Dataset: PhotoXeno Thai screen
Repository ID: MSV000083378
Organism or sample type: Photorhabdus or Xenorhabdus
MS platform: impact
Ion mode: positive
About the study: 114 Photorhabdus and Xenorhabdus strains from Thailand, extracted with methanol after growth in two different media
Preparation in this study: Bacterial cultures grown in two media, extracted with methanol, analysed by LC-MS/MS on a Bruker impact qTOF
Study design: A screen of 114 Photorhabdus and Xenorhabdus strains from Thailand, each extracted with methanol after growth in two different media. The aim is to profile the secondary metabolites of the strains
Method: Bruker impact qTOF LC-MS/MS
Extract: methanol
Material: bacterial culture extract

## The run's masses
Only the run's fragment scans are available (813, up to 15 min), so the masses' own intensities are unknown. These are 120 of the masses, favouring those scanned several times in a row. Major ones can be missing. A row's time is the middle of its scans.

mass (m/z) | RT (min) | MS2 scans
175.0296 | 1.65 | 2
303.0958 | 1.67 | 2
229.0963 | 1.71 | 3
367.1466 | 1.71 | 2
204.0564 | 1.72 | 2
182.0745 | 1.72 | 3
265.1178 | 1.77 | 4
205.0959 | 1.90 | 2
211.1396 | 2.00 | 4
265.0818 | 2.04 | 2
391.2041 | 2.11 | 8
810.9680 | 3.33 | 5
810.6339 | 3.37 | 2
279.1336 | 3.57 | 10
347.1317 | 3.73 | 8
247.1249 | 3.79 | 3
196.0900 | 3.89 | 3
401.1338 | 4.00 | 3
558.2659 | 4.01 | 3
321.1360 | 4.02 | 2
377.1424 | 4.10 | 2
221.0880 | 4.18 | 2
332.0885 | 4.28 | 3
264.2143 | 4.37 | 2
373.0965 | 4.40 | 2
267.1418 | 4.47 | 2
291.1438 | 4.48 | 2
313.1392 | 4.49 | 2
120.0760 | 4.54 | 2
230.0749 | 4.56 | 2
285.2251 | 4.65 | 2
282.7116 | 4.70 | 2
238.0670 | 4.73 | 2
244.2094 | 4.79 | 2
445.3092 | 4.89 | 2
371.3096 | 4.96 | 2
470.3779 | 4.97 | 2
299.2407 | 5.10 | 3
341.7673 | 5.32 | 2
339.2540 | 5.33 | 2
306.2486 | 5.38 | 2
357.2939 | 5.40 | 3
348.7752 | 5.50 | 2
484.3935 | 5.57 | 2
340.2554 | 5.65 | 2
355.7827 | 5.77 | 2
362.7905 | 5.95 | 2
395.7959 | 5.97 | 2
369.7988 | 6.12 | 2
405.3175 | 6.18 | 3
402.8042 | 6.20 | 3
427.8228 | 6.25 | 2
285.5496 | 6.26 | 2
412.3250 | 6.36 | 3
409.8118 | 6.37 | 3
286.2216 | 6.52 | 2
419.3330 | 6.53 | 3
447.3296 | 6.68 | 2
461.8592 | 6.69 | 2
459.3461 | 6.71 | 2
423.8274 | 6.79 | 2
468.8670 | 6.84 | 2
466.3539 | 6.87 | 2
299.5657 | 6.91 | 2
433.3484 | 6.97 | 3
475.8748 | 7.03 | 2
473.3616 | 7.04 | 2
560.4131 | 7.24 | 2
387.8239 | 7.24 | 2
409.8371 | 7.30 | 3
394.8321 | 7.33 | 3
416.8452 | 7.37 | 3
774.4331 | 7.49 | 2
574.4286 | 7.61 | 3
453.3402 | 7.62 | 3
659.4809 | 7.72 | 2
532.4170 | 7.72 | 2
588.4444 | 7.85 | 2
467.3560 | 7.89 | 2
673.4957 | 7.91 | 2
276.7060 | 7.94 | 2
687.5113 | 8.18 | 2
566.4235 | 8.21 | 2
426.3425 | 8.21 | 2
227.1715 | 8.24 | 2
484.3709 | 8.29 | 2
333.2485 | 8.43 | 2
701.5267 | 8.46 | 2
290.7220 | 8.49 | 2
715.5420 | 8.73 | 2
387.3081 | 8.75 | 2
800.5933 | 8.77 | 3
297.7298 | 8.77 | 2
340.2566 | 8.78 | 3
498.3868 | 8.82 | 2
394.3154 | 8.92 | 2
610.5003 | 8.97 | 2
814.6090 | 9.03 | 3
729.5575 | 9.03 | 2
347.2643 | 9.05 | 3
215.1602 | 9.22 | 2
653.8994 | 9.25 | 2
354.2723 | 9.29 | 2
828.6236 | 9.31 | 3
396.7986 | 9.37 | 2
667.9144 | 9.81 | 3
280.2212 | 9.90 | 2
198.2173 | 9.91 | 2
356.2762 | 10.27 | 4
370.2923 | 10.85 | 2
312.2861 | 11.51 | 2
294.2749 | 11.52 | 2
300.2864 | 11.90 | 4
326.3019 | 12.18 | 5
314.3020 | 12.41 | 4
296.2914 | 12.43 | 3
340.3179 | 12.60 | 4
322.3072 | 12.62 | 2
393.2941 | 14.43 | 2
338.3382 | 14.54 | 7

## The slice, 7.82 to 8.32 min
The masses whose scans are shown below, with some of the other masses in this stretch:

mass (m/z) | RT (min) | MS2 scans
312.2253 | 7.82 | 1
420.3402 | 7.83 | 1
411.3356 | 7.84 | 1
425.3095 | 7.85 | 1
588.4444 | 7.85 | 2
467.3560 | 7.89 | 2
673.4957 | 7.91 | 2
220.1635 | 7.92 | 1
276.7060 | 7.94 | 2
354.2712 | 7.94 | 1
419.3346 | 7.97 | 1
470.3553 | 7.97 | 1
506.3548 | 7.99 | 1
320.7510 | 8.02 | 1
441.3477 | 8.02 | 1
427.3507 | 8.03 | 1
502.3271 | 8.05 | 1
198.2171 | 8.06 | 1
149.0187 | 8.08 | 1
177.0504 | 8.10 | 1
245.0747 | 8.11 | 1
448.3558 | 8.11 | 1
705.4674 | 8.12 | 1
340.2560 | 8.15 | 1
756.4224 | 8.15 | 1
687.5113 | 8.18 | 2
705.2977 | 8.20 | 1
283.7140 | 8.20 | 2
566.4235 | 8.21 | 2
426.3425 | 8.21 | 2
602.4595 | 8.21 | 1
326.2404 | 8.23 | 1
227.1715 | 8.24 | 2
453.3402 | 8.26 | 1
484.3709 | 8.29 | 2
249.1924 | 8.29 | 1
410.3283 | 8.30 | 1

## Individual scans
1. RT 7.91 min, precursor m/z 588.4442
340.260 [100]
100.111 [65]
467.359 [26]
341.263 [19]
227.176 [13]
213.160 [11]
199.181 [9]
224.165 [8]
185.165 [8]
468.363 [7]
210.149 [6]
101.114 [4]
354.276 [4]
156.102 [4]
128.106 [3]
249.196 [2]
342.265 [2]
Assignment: Tentatively CNC(C(=O)N(C)C(C(=O)N(C)C(C(=O)N(C)C(CC(C)C)C(=O)NCCc1ccccc1)C(C)C)C(C)C)C(C)C or a related isomer (C33H57N5O4, [M+H]+). Likely class: Carboxylic acids and derivatives.
Assigned peaks: 224.165: C13H22NO2+; 210.149: C12H20NO2+; 199.181: C11H23N2O+; 185.165: C10H21N2O+; 100.111: C6H14N+

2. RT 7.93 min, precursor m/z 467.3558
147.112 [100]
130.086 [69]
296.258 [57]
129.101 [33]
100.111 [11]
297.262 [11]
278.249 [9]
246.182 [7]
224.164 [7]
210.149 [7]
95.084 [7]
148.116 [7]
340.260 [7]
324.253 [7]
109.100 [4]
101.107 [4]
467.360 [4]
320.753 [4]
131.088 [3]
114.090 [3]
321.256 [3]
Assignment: Small ions: 100.111 C6H14N+. Candidate ion formulas, none certain: C25H47N4O4+, score 0.12.

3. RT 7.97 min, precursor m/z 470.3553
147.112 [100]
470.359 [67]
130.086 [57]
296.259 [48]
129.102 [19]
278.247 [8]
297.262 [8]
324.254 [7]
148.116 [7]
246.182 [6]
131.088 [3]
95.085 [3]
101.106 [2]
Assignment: Tentative composition C25H48N3O5+.
Assigned peaks: 470.359: C25H48N3O5+ precursor; 296.259: C18H34NO2+; 278.247: C18H32NO+; 147.112: C6H15N2O2+; 130.086: C6H12NO2+; 129.102: C6H13N2O+

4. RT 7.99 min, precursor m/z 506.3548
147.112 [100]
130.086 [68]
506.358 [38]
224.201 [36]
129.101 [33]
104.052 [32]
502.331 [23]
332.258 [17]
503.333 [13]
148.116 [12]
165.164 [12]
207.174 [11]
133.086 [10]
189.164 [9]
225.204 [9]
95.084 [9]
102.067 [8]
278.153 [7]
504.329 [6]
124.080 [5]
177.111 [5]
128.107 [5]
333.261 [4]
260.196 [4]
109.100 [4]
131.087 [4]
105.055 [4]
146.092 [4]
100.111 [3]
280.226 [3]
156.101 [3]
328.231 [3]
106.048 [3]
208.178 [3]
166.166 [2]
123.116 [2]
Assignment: Ion C28H48N3O5+, likely [M+H]+ of C28H47N3O5; structure open. A better scan would help confirm this.
Assigned peaks: 506.358: C28H48N3O5+ precursor; 332.258: C21H34NO2+; 278.153: C19H20NO+; 260.196: C12H26N3O3+; 224.201: C14H26NO+; 207.174: C14H23O+; 189.164: C14H21+; 165.164: C12H21+; 147.112: C6H15N2O2+; 130.086: C6H12NO2+; 129.101: C6H13N2O+; 128.107: C7H14NO+; 109.100: C8H13+; 102.067: C3H8N3O+; 95.084: C7H11+

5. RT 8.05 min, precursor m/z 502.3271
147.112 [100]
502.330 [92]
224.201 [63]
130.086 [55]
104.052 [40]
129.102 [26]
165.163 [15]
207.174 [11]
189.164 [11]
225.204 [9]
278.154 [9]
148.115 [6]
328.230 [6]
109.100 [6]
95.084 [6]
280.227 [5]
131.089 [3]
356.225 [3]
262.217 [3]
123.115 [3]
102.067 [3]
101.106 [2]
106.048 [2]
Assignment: Ion C25H48N3O5S+, likely [M+H]+ of C25H47N3O5S; structure open. Likely class: Carboxylic acids and derivatives.
Assigned peaks: 502.330: C25H48N3O5S+ precursor; 328.230: C18H34NO2S+; 280.227: C17H30NO2+; 278.154: C11H24N3O3S+; 224.201: C14H26NO+; 207.174: C14H23O+; 189.164: C14H21+; 165.163: C12H21+; 147.112: C6H15N2O2+; 130.086: C6H12NO2+; 129.102: C6H13N2O+; 109.100: C8H13+; 104.052: C4H10NS+; 95.084: C7H11+
Candidates for C25H47N3O5S [M+H]+, with the chance of each: 0.10 CCCCC=CCCCCCC(O)CC(=O)NC(CCSC)C(=O)NC(CCCCN)C(=O)O (in silico); 0.90 none of these

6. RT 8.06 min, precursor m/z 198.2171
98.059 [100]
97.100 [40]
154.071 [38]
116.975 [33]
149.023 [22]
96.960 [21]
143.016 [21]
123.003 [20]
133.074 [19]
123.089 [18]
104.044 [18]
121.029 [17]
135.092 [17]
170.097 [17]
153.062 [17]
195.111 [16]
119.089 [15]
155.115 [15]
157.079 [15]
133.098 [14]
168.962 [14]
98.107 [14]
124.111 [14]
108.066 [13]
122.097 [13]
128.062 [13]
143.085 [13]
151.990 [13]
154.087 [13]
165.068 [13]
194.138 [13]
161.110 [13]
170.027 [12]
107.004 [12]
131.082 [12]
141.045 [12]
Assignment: No annotation.

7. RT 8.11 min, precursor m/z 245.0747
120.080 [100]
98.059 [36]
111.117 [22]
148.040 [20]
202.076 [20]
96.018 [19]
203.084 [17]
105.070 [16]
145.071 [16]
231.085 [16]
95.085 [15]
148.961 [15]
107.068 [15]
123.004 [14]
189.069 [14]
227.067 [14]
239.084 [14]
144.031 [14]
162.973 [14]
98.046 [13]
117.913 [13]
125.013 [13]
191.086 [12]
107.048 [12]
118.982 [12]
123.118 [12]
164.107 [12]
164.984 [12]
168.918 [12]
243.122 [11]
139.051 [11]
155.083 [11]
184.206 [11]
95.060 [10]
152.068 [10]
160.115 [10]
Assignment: Candidate ion formulas, none certain: C9H13N2O6+, score 0.78. The first would be C9H12N2O6 as [M+H]+. Under C9H13N2O6+: fragment formulas: 227.067 C9H11N2O5+, 148.040 C8H6NO2+, 139.051 C6H7N2O2+, 120.080 C8H10N+, 107.048 C7H7O+, 105.070 C8H9+, 98.059 C5H8NO+, 95.085 C7H11+, 95.060 C5H7N2+.

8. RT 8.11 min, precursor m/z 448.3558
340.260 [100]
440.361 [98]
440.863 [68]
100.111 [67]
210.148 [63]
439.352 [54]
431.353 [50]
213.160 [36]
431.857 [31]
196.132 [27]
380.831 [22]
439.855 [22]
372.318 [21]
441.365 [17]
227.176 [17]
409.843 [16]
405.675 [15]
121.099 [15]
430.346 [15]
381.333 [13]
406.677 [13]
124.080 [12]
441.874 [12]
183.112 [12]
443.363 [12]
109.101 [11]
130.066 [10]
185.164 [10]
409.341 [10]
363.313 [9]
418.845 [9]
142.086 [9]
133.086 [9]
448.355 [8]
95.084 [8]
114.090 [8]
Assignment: Mass differences fit H2O to 430.346. Small ions: 100.111 C6H14N+.

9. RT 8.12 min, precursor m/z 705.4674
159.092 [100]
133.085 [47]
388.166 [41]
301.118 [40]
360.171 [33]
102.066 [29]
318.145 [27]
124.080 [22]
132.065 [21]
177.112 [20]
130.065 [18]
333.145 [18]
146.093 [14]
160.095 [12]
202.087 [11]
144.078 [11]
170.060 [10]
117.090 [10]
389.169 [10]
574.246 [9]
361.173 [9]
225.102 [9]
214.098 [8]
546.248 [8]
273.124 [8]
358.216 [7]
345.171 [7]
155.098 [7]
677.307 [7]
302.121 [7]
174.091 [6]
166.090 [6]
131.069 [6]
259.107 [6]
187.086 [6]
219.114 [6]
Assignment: Ion C37H65N6O5S+, likely [M+H]+ of C37H64N6O5S; structure open. Likely class: Carboxylic acids and derivatives. A better scan would help confirm this.
Assigned peaks: 187.086: C11H11N2O+; 174.091: C11H12NO+; 166.090: C6H16NO2S+; 159.092: C10H11N2+; 144.078: C10H10N+; 132.065: C5H10NO3+; 130.065: C9H8N+; 117.090: C6H13O2+; 102.066: C3H8N3O+

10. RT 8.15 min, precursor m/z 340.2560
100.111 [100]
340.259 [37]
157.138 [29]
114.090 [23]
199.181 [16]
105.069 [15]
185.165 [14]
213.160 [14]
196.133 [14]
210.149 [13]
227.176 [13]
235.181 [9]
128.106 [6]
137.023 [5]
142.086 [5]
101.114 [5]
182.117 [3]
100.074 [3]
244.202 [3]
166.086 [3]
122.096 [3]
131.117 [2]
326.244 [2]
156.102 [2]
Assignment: Small ions: 100.111 C6H14N+. Candidate ion formulas, none certain: C18H34N3O3+, score 0.28.

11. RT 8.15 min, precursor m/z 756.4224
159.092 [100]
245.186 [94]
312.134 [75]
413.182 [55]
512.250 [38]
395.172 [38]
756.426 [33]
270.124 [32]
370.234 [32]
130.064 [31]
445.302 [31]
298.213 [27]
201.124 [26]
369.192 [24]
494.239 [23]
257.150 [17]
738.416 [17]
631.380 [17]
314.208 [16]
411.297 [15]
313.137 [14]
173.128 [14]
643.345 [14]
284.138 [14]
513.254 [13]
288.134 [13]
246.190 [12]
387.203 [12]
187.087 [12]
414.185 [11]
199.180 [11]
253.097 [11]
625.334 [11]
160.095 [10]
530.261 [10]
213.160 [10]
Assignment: Tentatively CCC(C)C1NC(=O)C(C(C)C)NC(=O)C(C(C)O)NC(=O)C(Cc2c[nH]c3ccccc23)NC(=O)C(NC(C)=O)C(C)OC(=O)C(CC(C)C)NC1=O or a related isomer (C38H57N7O9, [M+H]+). Likely class: Peptidomimetics.
Assigned peaks: 756.426: C38H58N7O9+ precursor; 738.416: C38H56N7O8+; 530.261: C26H36N5O7+; 512.250: C26H34N5O6+; 284.138: C16H18N3O2+; 213.160: C11H21N2O2+; 201.124: C9H17N2O3+; 199.180: C11H23N2O+; 187.087: C11H11N2O+; 173.128: C8H17N2O2+; 159.092: C10H11N2+; 130.064: C9H8N+
Candidates for C38H57N7O9 [M+H]+, with the chance of each: 0.38 CCC(C)C1NC(=O)C(C(C)C)NC(=O)C(C(C)O)NC(=O)C(Cc2c[nH]c3ccccc23)NC(=O)C(NC(C)=O)C(C)OC(=O)C(CC(C)C)NC1=O; 0.62 none of these

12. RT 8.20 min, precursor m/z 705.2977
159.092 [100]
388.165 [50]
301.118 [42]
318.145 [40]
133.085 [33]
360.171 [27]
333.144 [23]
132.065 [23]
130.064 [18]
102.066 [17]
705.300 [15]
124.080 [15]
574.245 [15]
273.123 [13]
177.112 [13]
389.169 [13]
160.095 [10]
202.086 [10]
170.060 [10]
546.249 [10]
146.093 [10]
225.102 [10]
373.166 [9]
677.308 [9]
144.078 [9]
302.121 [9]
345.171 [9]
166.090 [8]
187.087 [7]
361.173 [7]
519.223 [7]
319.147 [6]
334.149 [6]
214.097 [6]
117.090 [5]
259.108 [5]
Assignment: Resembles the [M+H]+ spectrum of xeneprotide A (CC1OC(=O)C2CCCN2C(=O)C(Cc2c[nH]c3ccccc23)NC(=O)C(Cc2c[nH]c3ccccc23)NC(=O)C1NC(=O)Cc1ccccc1, m/z 689.3082); the precursor differs by +O. Likely C39H40N6O7, observed as [M+H]+. Reads as an extra oxygen (hydroxylated or oxidized form). The link is tentative.
Assigned peaks: 705.300: C39H41N6O7+ precursor; 225.102: C14H13N2O+; 214.097: C12H12N3O+; 202.086: C12H12NO2+; 187.087: C11H11N2O+; 170.060: C11H8NO+; 159.092: C10H11N2+; 130.064: C9H8N+

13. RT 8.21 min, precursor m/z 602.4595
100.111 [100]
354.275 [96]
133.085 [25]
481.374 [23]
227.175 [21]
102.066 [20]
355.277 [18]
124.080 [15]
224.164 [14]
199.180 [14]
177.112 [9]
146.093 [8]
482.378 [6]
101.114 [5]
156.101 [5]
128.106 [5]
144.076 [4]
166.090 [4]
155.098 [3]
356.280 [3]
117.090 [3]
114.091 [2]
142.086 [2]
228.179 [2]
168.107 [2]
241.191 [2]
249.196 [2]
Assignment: Ion C34H60N5O4+, likely [M+H]+ of C34H59N5O4; structure open. Likely class: Carboxylic acids and derivatives.
Assigned peaks: 227.175: C12H23N2O2+; 224.164: C13H22NO2+; 199.180: C11H23N2O+; 156.101: C8H14NO2+; 128.106: C7H14NO+; 102.066: C3H8N3O+; 100.111: C6H14N+
Candidates for C34H59N5O4 [M+H]+, with the chance of each: 0.15 CC(C)CC(N)C(=O)NC(CC(C)C)C(=O)N(C)C(CC(C)C)C(=O)N(C)C(CC(C)C)C(=O)NCCc1ccccc1; 0.85 none of these

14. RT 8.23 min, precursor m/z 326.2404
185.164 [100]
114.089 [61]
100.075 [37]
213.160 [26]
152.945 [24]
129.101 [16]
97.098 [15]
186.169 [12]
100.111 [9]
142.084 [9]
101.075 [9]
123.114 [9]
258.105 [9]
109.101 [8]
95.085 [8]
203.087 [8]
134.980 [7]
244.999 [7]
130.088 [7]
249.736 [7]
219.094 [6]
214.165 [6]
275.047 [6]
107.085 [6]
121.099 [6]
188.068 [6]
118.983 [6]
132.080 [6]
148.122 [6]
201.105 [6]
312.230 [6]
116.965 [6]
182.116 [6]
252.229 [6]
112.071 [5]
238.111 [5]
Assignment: Small ions: 109.101 C8H13+, 100.111 C6H14N+. Candidate ion formulas, none certain: C17H32N3O3+, score 0.35.

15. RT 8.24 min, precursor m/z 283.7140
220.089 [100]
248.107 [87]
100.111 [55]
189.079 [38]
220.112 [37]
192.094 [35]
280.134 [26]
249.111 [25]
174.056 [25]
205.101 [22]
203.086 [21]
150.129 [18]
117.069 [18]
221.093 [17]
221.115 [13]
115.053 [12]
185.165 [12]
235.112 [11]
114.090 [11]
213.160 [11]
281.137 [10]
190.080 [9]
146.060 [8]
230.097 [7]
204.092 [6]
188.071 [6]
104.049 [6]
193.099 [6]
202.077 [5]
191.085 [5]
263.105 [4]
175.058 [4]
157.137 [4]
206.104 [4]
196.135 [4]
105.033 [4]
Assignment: Unassigned.

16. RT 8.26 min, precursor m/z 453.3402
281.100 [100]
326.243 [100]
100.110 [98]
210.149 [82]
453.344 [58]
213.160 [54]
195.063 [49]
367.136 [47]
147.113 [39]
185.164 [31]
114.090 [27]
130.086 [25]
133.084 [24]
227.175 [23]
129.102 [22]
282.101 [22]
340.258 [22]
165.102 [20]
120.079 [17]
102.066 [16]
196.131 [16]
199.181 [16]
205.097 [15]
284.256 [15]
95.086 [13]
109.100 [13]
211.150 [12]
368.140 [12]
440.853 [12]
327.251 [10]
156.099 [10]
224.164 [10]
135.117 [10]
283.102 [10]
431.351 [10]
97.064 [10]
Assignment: Small ions: 135.117 C10H15+, 100.110 C6H14N+, 95.086 C7H11+.

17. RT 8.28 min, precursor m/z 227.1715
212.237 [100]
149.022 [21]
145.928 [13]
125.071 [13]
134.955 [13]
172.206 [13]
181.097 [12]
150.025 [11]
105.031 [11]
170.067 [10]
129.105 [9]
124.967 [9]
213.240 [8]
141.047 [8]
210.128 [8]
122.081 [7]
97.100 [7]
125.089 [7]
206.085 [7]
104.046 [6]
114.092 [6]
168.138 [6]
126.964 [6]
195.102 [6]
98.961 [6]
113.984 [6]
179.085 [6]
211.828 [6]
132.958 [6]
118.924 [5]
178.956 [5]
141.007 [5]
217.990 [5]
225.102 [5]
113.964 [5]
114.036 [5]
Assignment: Unknown.

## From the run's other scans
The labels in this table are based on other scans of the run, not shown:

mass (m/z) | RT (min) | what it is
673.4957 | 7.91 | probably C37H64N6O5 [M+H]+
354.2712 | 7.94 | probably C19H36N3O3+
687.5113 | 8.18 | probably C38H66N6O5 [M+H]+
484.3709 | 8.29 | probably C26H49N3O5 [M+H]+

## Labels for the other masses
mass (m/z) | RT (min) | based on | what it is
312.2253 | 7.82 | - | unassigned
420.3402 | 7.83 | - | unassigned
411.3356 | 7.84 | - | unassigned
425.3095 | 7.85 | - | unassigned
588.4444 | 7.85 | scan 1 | tentatively CNC(C(=O)N(C)C(C(=O)N(C)C(C(=O)N(C)C(CC(C)C)C(=O)NCCc1ccccc1)C(C)C)C(C)C)C(C)C or an isomer, C33H57N5O4 [M+H]+
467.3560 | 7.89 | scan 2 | unassigned
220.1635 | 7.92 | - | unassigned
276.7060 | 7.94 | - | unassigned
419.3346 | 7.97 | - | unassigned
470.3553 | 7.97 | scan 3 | tentatively C25H48N3O5+
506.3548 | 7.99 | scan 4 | probably C28H47N3O5 [M+H]+
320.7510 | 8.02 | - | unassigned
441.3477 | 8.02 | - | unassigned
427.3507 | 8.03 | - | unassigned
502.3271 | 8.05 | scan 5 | probably C25H47N3O5S [M+H]+
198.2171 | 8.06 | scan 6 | unassigned
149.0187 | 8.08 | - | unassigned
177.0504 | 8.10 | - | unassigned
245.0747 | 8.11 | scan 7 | unassigned
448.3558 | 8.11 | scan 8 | unassigned
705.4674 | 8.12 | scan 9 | probably C37H64N6O5S [M+H]+
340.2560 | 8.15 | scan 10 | unassigned
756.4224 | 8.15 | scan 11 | tentatively CCC(C)C1NC(=O)C(C(C)C)NC(=O)C(C(C)O)NC(=O)C(Cc2c[nH]c3ccccc23)NC(=O)C(NC(C)=O)C(C)OC(=O)C(CC(C)C)NC1=O or an isomer, C38H57N7O9 [M+H]+
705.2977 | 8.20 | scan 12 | probably C39H40N6O7 [M+H]+
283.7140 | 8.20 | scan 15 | unassigned
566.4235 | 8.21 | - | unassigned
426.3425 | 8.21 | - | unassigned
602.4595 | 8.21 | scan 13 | probably C34H59N5O4 [M+H]+
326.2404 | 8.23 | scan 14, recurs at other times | unassigned (perhaps background, or a peak's tail)
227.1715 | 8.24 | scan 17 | unassigned
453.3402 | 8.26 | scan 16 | unassigned
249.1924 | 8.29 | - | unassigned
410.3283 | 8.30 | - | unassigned